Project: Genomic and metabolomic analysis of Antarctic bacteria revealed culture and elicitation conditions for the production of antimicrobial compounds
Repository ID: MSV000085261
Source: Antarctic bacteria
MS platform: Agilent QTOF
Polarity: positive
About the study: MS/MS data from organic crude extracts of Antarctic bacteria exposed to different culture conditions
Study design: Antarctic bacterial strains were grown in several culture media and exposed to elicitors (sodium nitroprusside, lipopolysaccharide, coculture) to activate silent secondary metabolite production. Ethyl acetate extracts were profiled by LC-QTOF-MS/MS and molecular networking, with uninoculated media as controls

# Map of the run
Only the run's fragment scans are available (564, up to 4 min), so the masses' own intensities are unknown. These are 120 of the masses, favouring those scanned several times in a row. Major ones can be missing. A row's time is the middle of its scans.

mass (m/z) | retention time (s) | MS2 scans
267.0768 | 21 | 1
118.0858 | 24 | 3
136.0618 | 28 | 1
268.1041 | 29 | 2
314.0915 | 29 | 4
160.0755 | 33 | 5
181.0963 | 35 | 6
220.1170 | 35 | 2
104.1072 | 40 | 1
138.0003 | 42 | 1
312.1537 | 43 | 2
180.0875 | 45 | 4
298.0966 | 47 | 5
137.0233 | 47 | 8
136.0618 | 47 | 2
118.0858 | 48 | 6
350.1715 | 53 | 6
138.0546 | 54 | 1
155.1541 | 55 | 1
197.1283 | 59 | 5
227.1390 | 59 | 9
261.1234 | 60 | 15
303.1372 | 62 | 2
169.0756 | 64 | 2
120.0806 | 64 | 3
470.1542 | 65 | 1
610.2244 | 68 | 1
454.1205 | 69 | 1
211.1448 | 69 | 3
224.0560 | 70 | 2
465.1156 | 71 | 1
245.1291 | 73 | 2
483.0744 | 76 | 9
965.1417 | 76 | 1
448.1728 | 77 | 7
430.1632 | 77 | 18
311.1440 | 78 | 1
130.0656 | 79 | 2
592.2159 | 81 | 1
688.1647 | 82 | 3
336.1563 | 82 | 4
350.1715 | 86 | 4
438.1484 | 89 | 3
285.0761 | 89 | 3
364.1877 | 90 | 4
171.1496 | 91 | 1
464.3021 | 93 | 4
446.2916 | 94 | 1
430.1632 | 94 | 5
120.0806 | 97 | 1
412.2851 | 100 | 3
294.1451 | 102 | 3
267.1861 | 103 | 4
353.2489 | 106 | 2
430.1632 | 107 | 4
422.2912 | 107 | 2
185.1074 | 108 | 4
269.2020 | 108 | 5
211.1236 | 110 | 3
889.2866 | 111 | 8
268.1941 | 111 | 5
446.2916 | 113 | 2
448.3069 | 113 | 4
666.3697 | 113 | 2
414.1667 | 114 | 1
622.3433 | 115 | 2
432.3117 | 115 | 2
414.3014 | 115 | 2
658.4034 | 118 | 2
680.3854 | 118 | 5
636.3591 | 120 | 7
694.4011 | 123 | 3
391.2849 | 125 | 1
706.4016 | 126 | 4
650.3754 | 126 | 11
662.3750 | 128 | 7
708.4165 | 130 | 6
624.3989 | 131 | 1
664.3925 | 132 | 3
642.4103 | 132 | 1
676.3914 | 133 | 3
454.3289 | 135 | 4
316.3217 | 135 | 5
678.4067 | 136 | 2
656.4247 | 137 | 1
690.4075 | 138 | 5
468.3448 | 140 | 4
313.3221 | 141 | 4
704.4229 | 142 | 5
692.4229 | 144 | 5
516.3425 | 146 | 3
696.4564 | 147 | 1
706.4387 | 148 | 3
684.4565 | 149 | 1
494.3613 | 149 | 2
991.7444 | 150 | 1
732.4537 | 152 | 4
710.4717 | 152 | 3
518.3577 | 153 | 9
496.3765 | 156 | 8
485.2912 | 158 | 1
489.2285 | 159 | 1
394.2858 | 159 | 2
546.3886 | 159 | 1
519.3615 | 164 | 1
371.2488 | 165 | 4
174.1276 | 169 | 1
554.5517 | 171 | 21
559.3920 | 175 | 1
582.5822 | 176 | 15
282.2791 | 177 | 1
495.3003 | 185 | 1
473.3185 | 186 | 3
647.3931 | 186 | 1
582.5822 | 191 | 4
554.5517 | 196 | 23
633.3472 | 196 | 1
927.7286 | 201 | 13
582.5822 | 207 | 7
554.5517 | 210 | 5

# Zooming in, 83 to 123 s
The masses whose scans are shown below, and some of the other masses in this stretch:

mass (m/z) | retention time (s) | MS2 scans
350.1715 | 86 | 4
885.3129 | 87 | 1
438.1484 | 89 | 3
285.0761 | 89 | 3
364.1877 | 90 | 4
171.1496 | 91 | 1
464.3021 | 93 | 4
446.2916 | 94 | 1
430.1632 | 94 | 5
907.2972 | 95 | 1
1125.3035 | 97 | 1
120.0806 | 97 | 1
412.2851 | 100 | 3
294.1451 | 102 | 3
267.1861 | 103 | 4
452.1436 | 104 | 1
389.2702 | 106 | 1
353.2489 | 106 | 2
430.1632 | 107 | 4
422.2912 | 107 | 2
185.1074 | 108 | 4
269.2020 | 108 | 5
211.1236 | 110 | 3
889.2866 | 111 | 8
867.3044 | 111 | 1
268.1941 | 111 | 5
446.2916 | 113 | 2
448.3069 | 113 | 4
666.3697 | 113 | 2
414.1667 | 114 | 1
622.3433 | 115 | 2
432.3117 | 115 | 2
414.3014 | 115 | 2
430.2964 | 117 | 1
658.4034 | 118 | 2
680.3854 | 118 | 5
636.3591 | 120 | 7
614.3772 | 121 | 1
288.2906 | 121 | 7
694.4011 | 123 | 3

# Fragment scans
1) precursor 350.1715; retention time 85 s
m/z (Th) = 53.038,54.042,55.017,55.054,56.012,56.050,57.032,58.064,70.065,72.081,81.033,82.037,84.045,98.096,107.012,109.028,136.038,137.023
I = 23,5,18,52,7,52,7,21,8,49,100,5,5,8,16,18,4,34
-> By mass alone: 98.096 C6H12N+, 84.045 C4H6NO+, 72.081 C4H10N+, 70.065 C4H8N+, 58.064 C3H8N+, 57.032 C3H5O+, 56.050 C3H6N+, 56.012 C2H2NO+, 55.054 C4H7+, 55.017 C3H3O+. Candidate ion formulas, none certain: C22H24NO3+, score 0.13.

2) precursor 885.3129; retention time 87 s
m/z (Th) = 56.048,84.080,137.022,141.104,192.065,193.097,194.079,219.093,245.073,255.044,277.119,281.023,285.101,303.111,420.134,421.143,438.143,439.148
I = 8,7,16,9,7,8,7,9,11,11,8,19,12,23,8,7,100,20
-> By mass alone: 84.080 C5H10N+, 56.048 C3H6N+.

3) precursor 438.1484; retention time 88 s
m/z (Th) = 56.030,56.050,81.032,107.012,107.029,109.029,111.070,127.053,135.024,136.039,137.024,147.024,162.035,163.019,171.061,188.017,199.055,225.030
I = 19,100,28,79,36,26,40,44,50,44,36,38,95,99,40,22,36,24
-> By mass alone: 56.050 C3H6N+.

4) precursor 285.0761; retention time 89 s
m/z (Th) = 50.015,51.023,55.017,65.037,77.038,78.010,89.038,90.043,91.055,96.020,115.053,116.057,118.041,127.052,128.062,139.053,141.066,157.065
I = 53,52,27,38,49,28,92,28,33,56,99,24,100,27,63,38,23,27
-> C16H13O5+; most likely C16H12O5 as [M+H]+. No structure assigned. Confidence 0.98.
Structure candidates for C16H12O5 [M+H]+, most likely first: Glycitein, COc1cc2c(=O)c(-c3ccc(O)cc3)coc2cc1O, p=27% | something else, p=73%
Annotated peaks: 51.023 = C4H3+ | 55.017 = C3H3O+ | 65.037 = C5H5+ | 77.038 = C6H5+ | 89.038 = C7H5+ | 91.055 = C7H7+ | 115.053 = C9H7+ | 139.053 = C11H7+ | 157.065 = C11H9O+

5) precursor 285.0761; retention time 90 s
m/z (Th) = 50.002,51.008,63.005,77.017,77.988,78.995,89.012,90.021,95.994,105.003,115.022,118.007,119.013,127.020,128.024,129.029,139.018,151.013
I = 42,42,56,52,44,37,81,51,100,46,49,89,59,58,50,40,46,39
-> Composition C16H13O5+; not identified further. This scan alone may not settle the call. Much of the strong signal is not assigned to this ion.

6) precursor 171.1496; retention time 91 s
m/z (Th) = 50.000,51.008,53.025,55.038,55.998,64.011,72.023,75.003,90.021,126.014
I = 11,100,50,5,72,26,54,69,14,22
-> Best ion formula, uncertain: C9H19N2O+. This scan alone may not settle the call. Much of the strong signal is not assigned to this ion.

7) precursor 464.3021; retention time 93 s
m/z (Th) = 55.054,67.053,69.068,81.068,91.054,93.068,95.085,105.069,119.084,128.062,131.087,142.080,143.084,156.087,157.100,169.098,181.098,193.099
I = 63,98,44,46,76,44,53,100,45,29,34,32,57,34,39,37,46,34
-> By mass alone: 69.068 C5H9+, 55.054 C4H7+.

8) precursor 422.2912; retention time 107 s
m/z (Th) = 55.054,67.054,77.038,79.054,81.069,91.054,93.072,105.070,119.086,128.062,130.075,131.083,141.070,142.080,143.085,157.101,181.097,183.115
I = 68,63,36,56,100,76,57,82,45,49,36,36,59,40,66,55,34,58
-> Composition C24H40NO5+; not identified further. Confidence 1.00.
Structure candidates for C24H36O5 [M+NH4]+, most likely first: lovastatin, CCC(C)C(=O)OC1CC(C)C=C2C=CC(C)C(CCC3CC(O)CC(=O)O3)C21, p=28% | CC(C)C(CC1CCC=C2C=CC(C)C(CCC3CC(O)CC(=O)O3)C21)C(=O)O, p=3% | something else, p=69%
Annotated peaks: 55.054 = C4H7+ | 67.054 = C5H7+ | 77.038 = C6H5+ | 79.054 = C6H7+ | 81.069 = C6H9+ | 91.054 = C7H7+ | 105.070 = C8H9+ | 119.086 = C9H11+ | 141.070 = C11H9+ | 143.085 = C11H11+ | 157.101 = C12H13+ | 183.115 = C14H15+

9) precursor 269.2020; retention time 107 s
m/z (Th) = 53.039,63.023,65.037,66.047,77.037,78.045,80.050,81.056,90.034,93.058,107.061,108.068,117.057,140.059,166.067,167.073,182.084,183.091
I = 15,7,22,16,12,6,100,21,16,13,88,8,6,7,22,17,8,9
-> [M+H]+ of C18H24N2. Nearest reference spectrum 6PPD, CC(C)CC(C)Nc1ccc(Nc2ccccc2)cc1; the fit is partial, so an isomer is as likely.
Annotated peaks: 53.039 = C4H5+ | 65.037 = C5H5+ | 80.050 = C5H6N+ | 107.061 = C6H7N2+

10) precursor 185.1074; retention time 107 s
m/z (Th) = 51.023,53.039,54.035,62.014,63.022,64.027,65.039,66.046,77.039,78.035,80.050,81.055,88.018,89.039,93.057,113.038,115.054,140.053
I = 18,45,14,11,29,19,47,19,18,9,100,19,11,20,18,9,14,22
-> C12H13N2+; most likely C12H12N2 as [M+H]+. No structure assigned. Confidence 0.97.
Annotated peaks: 51.023 = C4H3+ | 53.039 = C4H5+ | 54.035 = C3H4N+ | 63.022 = C5H3+ | 65.039 = C5H5+ | 77.039 = C6H5+ | 78.035 = C5H4N+ | 80.050 = C5H6N+ | 89.039 = C7H5+ loss of C5H8N2 | 113.038 = C9H5+ loss of C3H8N2 | 115.054 = C9H7+ loss of C3H6N2

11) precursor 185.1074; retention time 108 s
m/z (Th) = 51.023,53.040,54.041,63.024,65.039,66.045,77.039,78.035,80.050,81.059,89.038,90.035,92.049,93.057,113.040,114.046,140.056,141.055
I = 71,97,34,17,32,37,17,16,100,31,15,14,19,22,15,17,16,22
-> C12H13N2+; most likely C12H12N2 as [M+H]+. No structure assigned. Confidence 0.95.
Annotated peaks: 51.023 = C4H3+ | 53.040 = C4H5+ | 63.024 = C5H3+ | 65.039 = C5H5+ | 77.039 = C6H5+ | 78.035 = C5H4N+ | 80.050 = C5H6N+ | 89.038 = C7H5+ loss of C5H8N2 | 90.035 = C6H4N+ loss of C6H9N | 92.049 = C6H6N+ loss of C6H7N | 113.040 = C9H5+ loss of C3H8N2

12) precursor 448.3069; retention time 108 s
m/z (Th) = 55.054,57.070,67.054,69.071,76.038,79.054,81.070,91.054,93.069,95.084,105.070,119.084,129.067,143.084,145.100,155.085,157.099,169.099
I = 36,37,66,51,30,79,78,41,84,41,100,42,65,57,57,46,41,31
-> C26H42NO5+; most likely C26H41NO5 as [M+H]+. No structure assigned. Confidence 0.80. Likely class: Steroids and steroid derivatives.
Annotated peaks: 55.054 = C4H7+ | 57.070 = C4H9+ | 67.054 = C5H7+ | 69.071 = C5H9+ | 76.038 = C2H6NO2+ | 79.054 = C6H7+ | 81.070 = C6H9+ | 91.054 = C7H7+ | 93.069 = C7H9+ | 95.084 = C7H11+ | 105.070 = C8H9+ | 119.084 = C9H11+ | 143.084 = C11H11+ | 145.100 = C11H13+ | 155.085 = C12H11+ | 157.099 = C12H13+ | 169.099 = C13H13+

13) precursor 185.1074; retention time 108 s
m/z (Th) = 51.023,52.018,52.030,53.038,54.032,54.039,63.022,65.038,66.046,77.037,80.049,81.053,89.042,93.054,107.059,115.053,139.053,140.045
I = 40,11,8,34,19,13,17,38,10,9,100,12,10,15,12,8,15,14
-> C12H13N2+; most likely C12H12N2 as [M+H]+. No structure assigned. Confidence 0.98.
Annotated peaks: 51.023 = C4H3+ | 52.018 = C3H2N+ | 53.038 = C4H5+ | 54.032 = C3H4N+ | 63.022 = C5H3+ | 65.038 = C5H5+ | 77.037 = C6H5+ | 80.049 = C5H6N+ | 107.059 = C6H7N2+ loss of C6H6 | 115.053 = C9H7+ loss of C3H6N2 | 139.053 = C11H7+ loss of CH6N2

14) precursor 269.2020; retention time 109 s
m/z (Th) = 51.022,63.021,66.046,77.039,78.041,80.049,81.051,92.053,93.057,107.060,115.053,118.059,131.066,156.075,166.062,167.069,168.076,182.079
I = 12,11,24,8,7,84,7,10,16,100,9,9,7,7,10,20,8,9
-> Likely 6PPD, CC(C)CC(C)Nc1ccc(Nc2ccccc2)cc1 (C18H24N2, [M+H]+). Confidence 0.87. Likely class: Organonitrogen compounds.
Structure candidates for C18H24N2 [M+H]+, most likely first: 6PPD, CC(C)CC(C)Nc1ccc(Nc2ccccc2)cc1, p=87% | 4-N-hexan-2-yl-1-N-phenylbenzene-1,4-diamine, CCCCC(C)Nc1ccc(Nc2ccccc2)cc1, p=4% | something else, p=9%
Annotated peaks: 51.022 = C4H3+ | 63.021 = C5H3+ | 77.039 = C6H5+ phenyl | 80.049 = C5H6N+ | 107.060 = C6H7N2+ | 115.053 = C9H7+

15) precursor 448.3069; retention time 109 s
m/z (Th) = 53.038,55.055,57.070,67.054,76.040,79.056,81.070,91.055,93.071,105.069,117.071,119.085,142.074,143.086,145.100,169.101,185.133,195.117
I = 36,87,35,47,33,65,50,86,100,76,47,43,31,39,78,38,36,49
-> C26H42NO5+; most likely C26H41NO5 as [M+H]+. No structure assigned. Confidence 0.79. Likely class: Steroids and steroid derivatives.
Annotated peaks: 53.038 = C4H5+ | 55.055 = C4H7+ | 57.070 = C4H9+ | 67.054 = C5H7+ | 76.040 = C2H6NO2+ | 81.070 = C6H9+ | 91.055 = C7H7+ | 93.071 = C7H9+ | 105.069 = C8H9+ | 119.085 = C9H11+ | 143.086 = C11H11+ | 145.100 = C11H13+ | 169.101 = C13H13+ | 185.133 = C14H17+ | 195.117 = C15H15+

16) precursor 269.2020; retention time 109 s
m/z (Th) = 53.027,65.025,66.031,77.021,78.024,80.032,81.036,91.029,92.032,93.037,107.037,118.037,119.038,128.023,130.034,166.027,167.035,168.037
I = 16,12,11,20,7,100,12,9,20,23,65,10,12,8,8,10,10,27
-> Composition C18H25N2+; not identified further. This scan alone may not settle the call. Much of the strong signal is not assigned to this ion.

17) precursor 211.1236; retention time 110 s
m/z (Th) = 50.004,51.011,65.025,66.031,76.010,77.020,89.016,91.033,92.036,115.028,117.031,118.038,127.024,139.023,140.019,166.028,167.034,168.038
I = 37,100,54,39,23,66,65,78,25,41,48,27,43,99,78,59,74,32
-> Composition C14H15N2+; not identified further. This scan alone may not settle the call. Much of the strong signal is not assigned to this ion.

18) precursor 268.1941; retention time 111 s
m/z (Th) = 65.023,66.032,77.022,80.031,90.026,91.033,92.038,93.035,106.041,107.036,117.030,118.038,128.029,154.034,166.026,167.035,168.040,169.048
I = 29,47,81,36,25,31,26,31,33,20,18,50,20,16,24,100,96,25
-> Unassigned.

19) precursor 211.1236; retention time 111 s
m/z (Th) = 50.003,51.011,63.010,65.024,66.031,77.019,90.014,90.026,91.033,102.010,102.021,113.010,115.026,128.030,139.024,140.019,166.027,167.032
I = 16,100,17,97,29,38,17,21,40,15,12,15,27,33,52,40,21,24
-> Composition C14H15N2+; not identified further. This scan alone may not settle the call. Much of the strong signal is not assigned to this ion.

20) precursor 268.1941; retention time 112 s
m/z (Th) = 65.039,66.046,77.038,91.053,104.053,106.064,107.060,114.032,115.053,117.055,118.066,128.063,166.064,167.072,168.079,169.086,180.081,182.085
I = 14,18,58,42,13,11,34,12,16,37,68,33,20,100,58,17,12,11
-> By mass alone: 65.039 C5H5+.

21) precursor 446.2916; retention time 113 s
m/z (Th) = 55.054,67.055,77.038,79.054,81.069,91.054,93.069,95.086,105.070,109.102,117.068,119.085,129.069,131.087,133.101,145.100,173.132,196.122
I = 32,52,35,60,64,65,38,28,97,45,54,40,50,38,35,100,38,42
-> Best ion formula, uncertain: C26H40NO5+. This scan alone may not settle the call. Confidence 0.78.
Annotated peaks: 55.054 = C4H7+ | 67.055 = C5H7+ | 77.038 = C6H5+ | 79.054 = C6H7+ | 81.069 = C6H9+ | 91.054 = C7H7+ | 93.069 = C7H9+ | 95.086 = C7H11+ | 105.070 = C8H9+ | 109.102 = C8H13+ | 117.068 = C9H9+ | 119.085 = C9H11+ | 129.069 = C10H9+ | 133.101 = C10H13+ | 145.100 = C11H13+ | 173.132 = C13H17+

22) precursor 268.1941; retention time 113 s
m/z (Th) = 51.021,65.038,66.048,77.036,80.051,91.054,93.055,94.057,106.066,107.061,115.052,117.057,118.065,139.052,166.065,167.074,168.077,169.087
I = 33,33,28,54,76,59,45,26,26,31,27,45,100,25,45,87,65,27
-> Unknown.

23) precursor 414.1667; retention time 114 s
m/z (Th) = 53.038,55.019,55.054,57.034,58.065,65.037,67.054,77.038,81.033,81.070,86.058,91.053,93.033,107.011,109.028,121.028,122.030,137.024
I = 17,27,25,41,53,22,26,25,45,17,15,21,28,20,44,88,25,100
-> By mass alone: 86.058 C4H8NO+, 81.070 C6H9+, 67.054 C5H7+, 58.065 C3H8N+, 57.034 C3H5O+, 55.054 C4H7+, 55.019 C3H3O+. Candidate ion formulas, none certain: C26H24NO4+, score 0.20.

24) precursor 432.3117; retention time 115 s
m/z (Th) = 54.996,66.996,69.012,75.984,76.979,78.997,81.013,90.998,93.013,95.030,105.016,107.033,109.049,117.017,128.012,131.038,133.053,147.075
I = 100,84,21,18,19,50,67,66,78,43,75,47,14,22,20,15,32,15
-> Best ion formula, uncertain: C26H42NO4+. This scan alone may not settle the call. Much of the strong signal is not assigned to this ion.

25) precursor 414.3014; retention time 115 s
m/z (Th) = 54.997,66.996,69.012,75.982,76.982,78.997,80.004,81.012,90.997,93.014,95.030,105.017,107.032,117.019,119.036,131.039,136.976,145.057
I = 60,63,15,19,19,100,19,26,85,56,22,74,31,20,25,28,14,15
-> Best ion formula, uncertain: C26H40NO3+. This scan alone may not settle the call. Much of the strong signal is not assigned to this ion.

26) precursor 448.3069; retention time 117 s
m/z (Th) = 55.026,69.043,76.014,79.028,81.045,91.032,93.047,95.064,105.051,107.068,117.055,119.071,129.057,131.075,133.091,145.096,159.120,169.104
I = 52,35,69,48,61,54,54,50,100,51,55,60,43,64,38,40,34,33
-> Best ion formula, uncertain: C26H42NO5+. This scan alone may not settle the call. Much of the strong signal is not assigned to this ion.

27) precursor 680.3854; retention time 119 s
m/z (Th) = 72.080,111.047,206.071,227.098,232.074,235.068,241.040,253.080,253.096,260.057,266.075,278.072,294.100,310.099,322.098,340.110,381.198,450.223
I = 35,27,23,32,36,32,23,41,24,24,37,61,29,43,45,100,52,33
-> Formula C40H47F2N7O ([M+H]+), rings plus double bonds: 20. No structure assigned.
Annotated peaks: 72.080 = C4H10N+ | 235.068 = C12H9F2N2O+ | 266.075 = C17H10F2N+ | 322.098 = C21H12N3O+

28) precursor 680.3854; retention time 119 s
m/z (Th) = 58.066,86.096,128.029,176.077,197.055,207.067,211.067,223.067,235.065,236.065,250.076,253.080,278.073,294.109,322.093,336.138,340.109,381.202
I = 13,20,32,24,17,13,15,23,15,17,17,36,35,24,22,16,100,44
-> By mass alone: 86.096 C5H12N+, 58.066 C3H8N+. Often a marker: 86.096 (leucine or isoleucine immonium); isomers are possible.

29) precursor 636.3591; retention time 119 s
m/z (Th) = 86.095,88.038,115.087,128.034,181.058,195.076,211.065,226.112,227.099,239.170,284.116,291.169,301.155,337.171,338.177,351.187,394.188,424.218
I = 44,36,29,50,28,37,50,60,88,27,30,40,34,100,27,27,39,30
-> By mass alone: 115.087 C5H11N2O+, 88.038 C3H6NO2+, 86.095 C5H12N+. Often a marker: 86.095 (leucine or isoleucine immonium); isomers are possible.

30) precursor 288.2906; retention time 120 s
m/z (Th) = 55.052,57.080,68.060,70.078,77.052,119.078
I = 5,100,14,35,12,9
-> Best ion formula, uncertain: C17H38NO2+. This scan alone may not settle the call. Much of the strong signal is not assigned to this ion.

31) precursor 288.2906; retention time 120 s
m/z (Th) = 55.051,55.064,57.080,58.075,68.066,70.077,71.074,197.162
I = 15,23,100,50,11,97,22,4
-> Best ion formula, uncertain: C17H38NO2+. This scan alone may not settle the call. Much of the strong signal is not assigned to this ion.

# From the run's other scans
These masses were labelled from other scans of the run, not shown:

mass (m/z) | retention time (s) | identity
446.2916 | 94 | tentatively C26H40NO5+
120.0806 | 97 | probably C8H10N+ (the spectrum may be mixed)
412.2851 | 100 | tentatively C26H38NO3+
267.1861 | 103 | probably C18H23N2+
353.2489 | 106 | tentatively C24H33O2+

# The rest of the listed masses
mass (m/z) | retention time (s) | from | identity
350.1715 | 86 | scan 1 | unknown
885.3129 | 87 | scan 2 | unknown
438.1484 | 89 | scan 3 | unknown
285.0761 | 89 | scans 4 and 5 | probably C16H12O5 [M+H]+
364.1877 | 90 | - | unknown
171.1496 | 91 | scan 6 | tentatively C9H19N2O+ (the spectrum may be mixed)
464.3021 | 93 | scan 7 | unknown
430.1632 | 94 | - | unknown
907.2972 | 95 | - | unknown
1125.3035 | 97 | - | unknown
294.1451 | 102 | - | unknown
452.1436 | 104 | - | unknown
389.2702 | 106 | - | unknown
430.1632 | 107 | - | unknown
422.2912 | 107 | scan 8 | C24H40NO5+
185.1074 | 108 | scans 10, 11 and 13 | probably C12H12N2 [M+H]+
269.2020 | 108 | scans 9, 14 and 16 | likely 6PPD, C18H24N2 [M+H]+, usually a lab contaminant
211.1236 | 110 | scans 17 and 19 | probably C14H15N2+ (the spectrum may be mixed)
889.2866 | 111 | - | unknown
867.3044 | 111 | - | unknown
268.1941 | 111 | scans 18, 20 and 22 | unknown
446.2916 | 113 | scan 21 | tentatively C26H40NO5+
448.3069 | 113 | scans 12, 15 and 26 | probably C26H41NO5 [M+H]+
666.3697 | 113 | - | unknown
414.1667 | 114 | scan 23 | unknown
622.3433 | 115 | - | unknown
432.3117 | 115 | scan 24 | tentatively C26H42NO4+ (the spectrum may be mixed)
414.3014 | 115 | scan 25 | tentatively C26H40NO3+ (the spectrum may be mixed)
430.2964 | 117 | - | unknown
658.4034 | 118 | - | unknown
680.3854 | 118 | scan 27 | probably C40H47F2N7O [M+H]+
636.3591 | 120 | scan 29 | unknown
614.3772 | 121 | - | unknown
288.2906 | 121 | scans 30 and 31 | tentatively C17H38NO2+ (the spectrum may be mixed)
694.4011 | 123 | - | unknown